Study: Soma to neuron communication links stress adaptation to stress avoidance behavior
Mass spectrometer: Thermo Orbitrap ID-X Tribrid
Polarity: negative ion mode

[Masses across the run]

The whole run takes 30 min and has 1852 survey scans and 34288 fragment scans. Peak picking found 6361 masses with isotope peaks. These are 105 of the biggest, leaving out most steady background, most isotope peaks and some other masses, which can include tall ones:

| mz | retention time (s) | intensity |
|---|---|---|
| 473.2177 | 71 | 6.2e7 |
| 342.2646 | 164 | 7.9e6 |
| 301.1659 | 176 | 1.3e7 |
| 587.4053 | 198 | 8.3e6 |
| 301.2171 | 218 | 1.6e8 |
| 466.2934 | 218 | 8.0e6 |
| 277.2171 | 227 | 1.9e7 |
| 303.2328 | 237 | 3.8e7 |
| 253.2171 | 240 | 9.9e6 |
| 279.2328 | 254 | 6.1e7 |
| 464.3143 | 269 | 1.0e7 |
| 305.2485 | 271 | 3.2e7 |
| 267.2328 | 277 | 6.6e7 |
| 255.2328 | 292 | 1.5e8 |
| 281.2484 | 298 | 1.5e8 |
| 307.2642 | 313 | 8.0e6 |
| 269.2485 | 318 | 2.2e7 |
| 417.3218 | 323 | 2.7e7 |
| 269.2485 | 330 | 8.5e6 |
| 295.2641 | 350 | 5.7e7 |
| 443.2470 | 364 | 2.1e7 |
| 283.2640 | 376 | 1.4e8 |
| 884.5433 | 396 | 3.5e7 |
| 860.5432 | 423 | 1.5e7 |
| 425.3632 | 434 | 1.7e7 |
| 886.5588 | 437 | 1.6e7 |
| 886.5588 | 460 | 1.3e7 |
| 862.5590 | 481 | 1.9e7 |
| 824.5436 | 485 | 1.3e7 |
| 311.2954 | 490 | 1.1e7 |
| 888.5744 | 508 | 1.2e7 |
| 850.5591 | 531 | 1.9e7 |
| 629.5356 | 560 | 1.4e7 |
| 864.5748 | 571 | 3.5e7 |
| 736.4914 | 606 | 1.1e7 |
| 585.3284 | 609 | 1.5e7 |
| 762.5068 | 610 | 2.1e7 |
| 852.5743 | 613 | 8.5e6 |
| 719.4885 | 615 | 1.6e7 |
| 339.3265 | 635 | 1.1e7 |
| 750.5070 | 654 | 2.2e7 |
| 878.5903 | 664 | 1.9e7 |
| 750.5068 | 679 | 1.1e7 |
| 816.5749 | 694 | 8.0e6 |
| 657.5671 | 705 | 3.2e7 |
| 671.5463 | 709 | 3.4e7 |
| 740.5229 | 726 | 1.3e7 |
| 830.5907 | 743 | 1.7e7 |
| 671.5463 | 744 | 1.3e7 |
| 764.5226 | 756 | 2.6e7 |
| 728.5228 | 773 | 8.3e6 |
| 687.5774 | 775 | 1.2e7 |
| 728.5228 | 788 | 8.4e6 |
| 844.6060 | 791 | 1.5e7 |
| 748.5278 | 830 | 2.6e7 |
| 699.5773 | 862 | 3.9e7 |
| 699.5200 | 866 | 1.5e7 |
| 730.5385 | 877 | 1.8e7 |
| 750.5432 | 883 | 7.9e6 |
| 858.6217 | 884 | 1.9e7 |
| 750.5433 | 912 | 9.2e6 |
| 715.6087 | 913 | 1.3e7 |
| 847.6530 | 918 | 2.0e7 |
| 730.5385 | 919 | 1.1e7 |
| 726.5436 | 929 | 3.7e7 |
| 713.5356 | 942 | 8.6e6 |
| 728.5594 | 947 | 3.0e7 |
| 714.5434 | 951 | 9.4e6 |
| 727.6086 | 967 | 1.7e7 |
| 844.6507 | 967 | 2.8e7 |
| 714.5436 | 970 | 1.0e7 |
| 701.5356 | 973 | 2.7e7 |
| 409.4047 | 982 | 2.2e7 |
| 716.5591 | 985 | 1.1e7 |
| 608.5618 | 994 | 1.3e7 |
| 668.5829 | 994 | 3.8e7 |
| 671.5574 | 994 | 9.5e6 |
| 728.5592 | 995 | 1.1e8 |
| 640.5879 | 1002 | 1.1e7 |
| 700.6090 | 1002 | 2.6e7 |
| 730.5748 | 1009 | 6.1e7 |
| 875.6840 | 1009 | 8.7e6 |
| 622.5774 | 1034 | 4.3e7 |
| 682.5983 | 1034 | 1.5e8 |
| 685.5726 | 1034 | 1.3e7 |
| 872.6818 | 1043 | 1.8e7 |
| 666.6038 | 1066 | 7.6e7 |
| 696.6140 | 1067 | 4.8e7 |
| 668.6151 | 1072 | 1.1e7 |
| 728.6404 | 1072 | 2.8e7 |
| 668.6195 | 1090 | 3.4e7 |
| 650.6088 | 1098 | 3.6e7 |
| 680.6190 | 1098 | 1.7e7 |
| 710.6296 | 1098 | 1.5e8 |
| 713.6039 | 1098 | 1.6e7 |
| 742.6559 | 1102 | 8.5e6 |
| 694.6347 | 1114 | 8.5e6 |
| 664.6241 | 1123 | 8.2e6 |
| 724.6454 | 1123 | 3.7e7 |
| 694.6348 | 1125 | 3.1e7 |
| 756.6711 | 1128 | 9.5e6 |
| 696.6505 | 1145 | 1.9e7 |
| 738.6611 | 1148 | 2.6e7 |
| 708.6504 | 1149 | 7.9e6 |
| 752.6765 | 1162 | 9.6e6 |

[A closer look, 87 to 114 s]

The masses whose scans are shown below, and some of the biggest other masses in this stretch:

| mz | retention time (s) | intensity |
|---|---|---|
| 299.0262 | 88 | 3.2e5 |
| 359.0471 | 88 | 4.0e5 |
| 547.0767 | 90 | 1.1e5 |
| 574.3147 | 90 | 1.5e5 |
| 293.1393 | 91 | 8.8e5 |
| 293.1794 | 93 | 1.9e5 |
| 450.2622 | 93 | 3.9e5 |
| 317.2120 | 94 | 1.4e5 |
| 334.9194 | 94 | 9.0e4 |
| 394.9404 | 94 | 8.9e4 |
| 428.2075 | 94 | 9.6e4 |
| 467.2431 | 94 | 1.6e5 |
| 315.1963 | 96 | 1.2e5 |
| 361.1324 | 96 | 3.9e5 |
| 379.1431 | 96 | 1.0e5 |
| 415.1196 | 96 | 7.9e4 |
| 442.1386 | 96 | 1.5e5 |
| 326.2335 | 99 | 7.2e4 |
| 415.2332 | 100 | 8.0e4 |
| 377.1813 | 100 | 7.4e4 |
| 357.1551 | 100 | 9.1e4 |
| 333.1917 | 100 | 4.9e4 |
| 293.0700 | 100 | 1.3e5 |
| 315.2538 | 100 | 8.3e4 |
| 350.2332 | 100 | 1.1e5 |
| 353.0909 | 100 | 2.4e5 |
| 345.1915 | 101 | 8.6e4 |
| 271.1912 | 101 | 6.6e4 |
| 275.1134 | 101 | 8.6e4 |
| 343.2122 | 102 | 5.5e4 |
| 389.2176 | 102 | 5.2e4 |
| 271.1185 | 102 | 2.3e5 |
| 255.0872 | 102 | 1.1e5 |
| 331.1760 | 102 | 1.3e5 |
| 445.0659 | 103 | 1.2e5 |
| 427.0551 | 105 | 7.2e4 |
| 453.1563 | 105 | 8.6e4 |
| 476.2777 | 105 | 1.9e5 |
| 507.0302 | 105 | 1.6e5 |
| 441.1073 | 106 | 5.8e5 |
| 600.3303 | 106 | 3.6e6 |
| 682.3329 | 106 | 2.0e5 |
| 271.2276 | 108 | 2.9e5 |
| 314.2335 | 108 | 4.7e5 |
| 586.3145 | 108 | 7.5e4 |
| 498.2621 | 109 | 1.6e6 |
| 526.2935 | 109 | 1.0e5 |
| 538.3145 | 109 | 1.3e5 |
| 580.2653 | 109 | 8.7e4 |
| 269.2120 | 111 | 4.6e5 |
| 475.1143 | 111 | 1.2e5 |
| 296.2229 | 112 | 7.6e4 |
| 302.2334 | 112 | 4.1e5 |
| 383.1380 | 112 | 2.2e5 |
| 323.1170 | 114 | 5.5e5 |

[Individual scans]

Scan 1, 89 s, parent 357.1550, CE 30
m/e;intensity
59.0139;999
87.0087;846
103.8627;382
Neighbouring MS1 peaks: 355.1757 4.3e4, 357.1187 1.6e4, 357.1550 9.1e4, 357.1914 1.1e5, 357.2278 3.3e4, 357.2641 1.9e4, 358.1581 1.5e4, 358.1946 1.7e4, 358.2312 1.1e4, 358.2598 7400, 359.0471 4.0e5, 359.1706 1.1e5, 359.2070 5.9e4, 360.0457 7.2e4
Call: Composition C17H25O8-; not identified further. (p = 0.92).
Peak assignments:
87.0087 C3H3O3-
59.0139 C2H3O2-

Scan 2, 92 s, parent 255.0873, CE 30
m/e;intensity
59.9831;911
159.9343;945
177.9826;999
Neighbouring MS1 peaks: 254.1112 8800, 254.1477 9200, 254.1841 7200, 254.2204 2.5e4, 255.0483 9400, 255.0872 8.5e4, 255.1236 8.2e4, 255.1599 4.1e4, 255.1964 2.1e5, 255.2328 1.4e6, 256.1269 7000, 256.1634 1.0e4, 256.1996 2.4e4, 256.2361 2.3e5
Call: Ion formula probably C12H15O6-. A better scan would help confirm this. The spectrum may be mixed.

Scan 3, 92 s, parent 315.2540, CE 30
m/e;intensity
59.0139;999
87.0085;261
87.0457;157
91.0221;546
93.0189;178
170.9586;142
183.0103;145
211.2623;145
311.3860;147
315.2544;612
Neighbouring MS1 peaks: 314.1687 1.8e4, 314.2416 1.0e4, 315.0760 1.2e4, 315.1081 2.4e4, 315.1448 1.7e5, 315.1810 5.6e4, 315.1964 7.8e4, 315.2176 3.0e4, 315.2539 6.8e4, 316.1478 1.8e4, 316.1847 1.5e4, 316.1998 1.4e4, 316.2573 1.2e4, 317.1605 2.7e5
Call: Ion formula probably C18H35O4-. (p = 0.57) The spectrum may be mixed.
Peak assignments:
315.2544 precursor
93.0189 C2H5O4-
87.0457 C4H7O2-
87.0085 C3H3O3-
59.0139 C2H3O2-

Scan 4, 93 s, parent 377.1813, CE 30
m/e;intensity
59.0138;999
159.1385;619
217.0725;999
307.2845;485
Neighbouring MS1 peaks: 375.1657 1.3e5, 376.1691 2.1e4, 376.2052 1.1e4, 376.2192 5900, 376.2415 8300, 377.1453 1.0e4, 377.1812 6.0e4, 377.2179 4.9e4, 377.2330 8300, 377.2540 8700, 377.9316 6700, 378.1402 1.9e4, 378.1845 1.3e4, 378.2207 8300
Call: Ion formula probably C17H29O9-. (p = 0.54) The spectrum may be mixed.
Peak assignments:
217.0725 C9H13O6-
159.1385 C9H19O2-
59.0138 C2H3O2-

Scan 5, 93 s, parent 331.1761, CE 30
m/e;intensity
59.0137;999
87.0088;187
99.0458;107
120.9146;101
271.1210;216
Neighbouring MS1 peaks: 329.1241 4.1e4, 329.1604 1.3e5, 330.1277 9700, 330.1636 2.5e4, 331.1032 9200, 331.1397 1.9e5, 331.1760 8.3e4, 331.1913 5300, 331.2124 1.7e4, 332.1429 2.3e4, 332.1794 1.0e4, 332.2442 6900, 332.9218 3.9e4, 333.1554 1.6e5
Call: Composition C16H27O7-; not identified further. (p = 0.98).
Peak assignments:
99.0458 C5H7O2-
87.0088 C3H3O3-
59.0137 C2H3O2-

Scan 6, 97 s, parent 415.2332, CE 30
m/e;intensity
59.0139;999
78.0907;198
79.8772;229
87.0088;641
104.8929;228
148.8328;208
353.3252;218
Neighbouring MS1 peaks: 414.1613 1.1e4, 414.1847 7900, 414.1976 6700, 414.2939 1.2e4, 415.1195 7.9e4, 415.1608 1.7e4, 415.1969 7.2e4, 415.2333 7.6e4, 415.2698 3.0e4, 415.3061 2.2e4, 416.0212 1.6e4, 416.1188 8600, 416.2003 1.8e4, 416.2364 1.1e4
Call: Ion formula probably C21H35O8-. (p = 0.65) The spectrum may be mixed.
Peak assignments:
87.0088 C3H3O3-
59.0139 C2H3O2-

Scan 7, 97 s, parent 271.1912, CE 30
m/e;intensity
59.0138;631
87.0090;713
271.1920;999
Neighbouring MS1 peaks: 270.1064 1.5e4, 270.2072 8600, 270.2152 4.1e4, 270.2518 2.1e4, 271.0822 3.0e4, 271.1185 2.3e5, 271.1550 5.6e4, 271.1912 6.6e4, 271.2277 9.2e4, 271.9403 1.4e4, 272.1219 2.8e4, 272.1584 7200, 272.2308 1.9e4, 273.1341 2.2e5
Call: Composition C15H27O4-; not identified further. (p = 0.99).
Peak assignments:
271.1920 precursor
87.0090 C3H3O3-
59.0138 C2H3O2-

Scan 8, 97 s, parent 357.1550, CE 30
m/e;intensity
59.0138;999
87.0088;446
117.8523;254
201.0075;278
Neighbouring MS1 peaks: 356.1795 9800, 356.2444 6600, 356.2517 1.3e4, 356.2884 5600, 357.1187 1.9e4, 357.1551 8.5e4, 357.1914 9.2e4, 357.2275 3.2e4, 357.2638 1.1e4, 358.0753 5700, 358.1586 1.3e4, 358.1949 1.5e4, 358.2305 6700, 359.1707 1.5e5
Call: Ion formula probably C17H25O8-. (p = 0.89) The spectrum may be mixed.
Peak assignments:
87.0088 C3H3O3-
59.0138 C2H3O2-

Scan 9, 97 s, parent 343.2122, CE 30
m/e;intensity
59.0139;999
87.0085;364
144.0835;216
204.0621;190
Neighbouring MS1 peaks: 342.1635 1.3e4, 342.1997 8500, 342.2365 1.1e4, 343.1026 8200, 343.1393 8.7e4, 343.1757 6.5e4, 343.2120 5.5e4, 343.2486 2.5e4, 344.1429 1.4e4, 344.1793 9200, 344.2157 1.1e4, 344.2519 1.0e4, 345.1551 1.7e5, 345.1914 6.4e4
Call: Composition C18H31O6-; not identified further. (p = 0.98).
Peak assignments:
87.0085 C3H3O3-
59.0139 C2H3O2-

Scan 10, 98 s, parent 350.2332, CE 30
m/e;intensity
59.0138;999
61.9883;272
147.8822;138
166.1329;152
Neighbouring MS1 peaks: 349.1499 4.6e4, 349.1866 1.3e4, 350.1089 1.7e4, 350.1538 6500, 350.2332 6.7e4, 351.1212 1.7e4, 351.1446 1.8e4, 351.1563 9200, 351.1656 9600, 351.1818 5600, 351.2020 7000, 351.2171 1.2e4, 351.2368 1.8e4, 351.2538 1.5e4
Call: Composition C20H32NO4-; not identified further. (p = 0.92).
Peak assignments:
59.0138 C2H3O2-

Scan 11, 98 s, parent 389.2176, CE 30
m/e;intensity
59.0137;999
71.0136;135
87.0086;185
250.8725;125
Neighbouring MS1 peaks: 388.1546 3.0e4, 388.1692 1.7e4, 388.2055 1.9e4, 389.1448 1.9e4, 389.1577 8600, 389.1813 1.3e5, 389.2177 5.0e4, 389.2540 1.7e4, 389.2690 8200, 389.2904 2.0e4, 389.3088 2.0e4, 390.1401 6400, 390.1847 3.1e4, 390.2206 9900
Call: Composition C19H33O8-; not identified further. (p = 1.00).
Peak assignments:
87.0086 C3H3O3-
71.0136 C3H3O2-
59.0137 C2H3O2-

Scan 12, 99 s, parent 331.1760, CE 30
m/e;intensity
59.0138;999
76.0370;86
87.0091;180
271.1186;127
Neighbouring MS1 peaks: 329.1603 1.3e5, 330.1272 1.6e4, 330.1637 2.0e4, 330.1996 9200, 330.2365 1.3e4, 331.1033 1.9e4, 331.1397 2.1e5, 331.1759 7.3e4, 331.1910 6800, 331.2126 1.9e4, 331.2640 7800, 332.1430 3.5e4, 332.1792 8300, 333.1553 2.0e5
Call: Composition C16H27O7-; not identified further. (p = 0.98).
Peak assignments:
271.1186 C13H19O6-
87.0091 C3H3O3-
59.0138 C2H3O2-

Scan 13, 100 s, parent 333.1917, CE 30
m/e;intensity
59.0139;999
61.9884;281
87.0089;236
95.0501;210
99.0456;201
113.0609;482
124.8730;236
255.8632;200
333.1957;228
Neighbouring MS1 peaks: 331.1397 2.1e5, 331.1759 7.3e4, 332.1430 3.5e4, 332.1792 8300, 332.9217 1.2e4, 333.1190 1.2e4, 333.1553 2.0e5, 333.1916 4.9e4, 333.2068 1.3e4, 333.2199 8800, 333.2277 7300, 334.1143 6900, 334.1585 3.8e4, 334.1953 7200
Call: Composition C16H29O7-; not identified further. This ion alone may not settle the call. (p = 0.97).
Peak assignments:
333.1957 precursor
113.0609 C6H9O2-
99.0456 C5H7O2-
95.0501 C6H7O-
87.0089 C3H3O3-
59.0139 C2H3O2-

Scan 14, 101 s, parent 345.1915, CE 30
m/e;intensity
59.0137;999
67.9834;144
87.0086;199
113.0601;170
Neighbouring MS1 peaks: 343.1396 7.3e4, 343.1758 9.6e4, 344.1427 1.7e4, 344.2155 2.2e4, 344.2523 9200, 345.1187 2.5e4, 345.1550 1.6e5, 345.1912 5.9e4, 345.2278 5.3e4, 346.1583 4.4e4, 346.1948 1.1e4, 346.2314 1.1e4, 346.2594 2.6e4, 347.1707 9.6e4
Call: Composition C17H29O7-; not identified further. (p = 0.97).
Peak assignments:
113.0601 C6H9O2-
87.0086 C3H3O3-
59.0137 C2H3O2-

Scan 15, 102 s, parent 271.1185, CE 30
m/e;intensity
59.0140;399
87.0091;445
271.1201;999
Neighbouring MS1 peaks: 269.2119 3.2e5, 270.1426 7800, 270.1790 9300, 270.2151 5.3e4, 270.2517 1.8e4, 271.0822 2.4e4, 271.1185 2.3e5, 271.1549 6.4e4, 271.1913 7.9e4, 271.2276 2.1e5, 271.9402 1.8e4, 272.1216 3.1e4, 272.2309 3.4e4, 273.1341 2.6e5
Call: Composition C13H19O6-; not identified further. (p = 0.98).
Peak assignments:
271.1201 precursor
87.0091 C3H3O3-
59.0140 C2H3O2-

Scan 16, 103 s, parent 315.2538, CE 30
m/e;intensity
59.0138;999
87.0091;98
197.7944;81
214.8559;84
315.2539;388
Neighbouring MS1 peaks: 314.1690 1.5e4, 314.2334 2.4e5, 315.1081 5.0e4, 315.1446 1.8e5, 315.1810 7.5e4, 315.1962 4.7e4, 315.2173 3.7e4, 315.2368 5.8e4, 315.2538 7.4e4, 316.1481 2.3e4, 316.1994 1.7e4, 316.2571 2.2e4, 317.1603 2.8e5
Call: Composition C18H35O4-; not identified further. (p = 0.95).
Peak assignments:
315.2539 precursor
87.0091 C3H3O3-
59.0138 C2H3O2-

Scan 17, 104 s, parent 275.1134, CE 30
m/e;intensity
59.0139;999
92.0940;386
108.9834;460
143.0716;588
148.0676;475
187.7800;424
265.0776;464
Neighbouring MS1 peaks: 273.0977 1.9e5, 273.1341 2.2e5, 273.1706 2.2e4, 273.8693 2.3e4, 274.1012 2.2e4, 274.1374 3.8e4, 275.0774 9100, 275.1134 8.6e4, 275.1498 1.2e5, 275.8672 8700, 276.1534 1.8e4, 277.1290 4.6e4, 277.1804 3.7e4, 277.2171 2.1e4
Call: Composition C12H19O7-; not identified further. A better scan would help confirm this. The spectrum may be mixed.

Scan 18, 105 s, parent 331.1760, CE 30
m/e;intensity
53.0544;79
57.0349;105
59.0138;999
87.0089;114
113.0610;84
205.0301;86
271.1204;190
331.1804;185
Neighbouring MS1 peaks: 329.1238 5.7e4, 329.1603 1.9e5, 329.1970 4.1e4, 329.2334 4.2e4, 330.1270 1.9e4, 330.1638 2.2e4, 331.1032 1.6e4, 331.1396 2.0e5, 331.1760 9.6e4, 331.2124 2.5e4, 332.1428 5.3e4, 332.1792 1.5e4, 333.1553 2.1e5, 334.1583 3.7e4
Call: Composition C16H27O7-; not identified further. (p = 0.98).
Peak assignments:
113.0610 C6H9O2-
87.0089 C3H3O3-
59.0138 C2H3O2-
57.0349 C3H5O-

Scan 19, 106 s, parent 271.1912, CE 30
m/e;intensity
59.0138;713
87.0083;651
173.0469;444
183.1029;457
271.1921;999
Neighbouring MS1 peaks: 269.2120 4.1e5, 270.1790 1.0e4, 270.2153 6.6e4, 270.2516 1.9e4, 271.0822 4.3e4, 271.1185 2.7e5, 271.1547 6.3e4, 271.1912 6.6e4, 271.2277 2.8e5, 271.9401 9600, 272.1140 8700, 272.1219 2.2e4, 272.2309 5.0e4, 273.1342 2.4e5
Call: Ion formula probably C15H27O4-. (p = 0.78) The spectrum may be mixed.
Peak assignments:
271.1921 precursor
183.1029 C10H15O3-
87.0083 C3H3O3-
59.0138 C2H3O2-

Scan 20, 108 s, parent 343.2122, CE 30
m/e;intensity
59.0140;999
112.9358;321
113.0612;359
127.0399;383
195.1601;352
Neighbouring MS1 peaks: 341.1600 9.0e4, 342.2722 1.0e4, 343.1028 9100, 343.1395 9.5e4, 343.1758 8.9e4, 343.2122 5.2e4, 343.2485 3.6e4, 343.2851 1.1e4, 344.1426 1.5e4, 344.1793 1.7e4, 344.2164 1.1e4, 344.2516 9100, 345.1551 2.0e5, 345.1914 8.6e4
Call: Composition C18H31O6-; not identified further. (p = 0.97).
Peak assignments:
127.0399 C6H7O3-
113.0612 C6H9O2-
59.0140 C2H3O2-

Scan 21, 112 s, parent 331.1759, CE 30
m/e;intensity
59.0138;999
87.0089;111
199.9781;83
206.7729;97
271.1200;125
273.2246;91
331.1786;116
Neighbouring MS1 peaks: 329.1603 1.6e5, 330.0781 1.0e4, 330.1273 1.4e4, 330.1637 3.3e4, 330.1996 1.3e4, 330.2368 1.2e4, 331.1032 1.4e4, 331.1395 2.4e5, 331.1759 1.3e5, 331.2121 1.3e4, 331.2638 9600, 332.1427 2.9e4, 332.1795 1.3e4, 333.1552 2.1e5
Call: Composition C16H27O7-; not identified further. (p = 0.98).
Peak assignments:
331.1786 precursor
87.0089 C3H3O3-
59.0138 C2H3O2-

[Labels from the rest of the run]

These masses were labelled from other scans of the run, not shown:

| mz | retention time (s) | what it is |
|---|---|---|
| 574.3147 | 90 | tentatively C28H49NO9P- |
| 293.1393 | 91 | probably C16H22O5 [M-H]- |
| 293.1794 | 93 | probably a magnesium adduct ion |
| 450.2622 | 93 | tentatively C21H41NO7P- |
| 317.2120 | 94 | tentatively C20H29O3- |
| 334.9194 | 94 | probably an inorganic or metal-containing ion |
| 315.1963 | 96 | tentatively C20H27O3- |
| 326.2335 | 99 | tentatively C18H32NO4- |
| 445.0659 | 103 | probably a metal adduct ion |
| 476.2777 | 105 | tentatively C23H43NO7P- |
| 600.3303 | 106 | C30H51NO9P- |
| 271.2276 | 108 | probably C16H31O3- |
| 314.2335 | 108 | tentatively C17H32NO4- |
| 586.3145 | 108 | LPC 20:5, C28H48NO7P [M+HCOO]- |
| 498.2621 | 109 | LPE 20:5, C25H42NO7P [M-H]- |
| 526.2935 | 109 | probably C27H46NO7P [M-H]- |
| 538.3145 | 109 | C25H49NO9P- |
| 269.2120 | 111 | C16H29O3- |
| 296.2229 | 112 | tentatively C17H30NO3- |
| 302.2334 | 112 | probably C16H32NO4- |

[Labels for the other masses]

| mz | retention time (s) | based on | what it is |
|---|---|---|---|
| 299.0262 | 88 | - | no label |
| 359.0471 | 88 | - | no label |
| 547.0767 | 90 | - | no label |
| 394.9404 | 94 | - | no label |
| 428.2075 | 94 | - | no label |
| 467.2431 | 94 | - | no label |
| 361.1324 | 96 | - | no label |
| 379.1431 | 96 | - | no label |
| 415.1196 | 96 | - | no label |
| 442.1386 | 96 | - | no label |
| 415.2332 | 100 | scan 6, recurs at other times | tentatively C21H35O8- (the spectrum may be mixed) (perhaps background, or a peak's tail) |
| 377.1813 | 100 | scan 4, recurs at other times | tentatively C17H29O9- (the spectrum may be mixed) (perhaps background, or a peak's tail) |
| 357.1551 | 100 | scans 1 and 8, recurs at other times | C17H25O8- (perhaps background, or a peak's tail) |
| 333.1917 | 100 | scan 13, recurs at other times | probably C16H29O7- (perhaps background, or a peak's tail) |
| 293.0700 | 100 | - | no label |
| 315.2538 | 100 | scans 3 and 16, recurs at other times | tentatively C18H35O4- (the spectrum may be mixed) (perhaps background, or a peak's tail) |
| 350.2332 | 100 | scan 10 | C20H32NO4- |
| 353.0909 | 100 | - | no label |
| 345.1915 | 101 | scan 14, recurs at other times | C17H29O7- (perhaps background, or a peak's tail) |
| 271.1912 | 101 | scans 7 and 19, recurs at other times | C15H27O4- (perhaps background, or a peak's tail) |
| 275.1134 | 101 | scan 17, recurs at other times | probably C12H19O7- (the spectrum may be mixed) (perhaps background, or a peak's tail) |
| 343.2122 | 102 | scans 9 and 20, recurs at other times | C18H31O6- (perhaps background, or a peak's tail) |
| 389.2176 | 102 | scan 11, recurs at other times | C19H33O8- (perhaps background, or a peak's tail) |
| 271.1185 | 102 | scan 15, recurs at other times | C13H19O6- (perhaps background, or a peak's tail) |
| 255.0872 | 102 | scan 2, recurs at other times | tentatively C12H15O6- (the spectrum may be mixed) (perhaps background, or a peak's tail) |
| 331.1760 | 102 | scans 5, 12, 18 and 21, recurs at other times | C16H27O7- (perhaps background, or a peak's tail) |
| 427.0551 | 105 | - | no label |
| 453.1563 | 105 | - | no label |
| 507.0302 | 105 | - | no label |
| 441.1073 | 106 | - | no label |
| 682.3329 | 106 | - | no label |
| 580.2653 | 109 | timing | probably [M-H+CH3COONa]- of the molecule that gives 498.2621 (LPE 20:5) |
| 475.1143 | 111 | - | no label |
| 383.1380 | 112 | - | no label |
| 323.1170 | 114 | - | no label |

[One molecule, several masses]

- At 109 s, 2 masses probably come from one molecule, LPE 20:5 (C25H42NO7P): 498.2621 [M-H]- and 580.2653 [M-H+CH3COONa]-.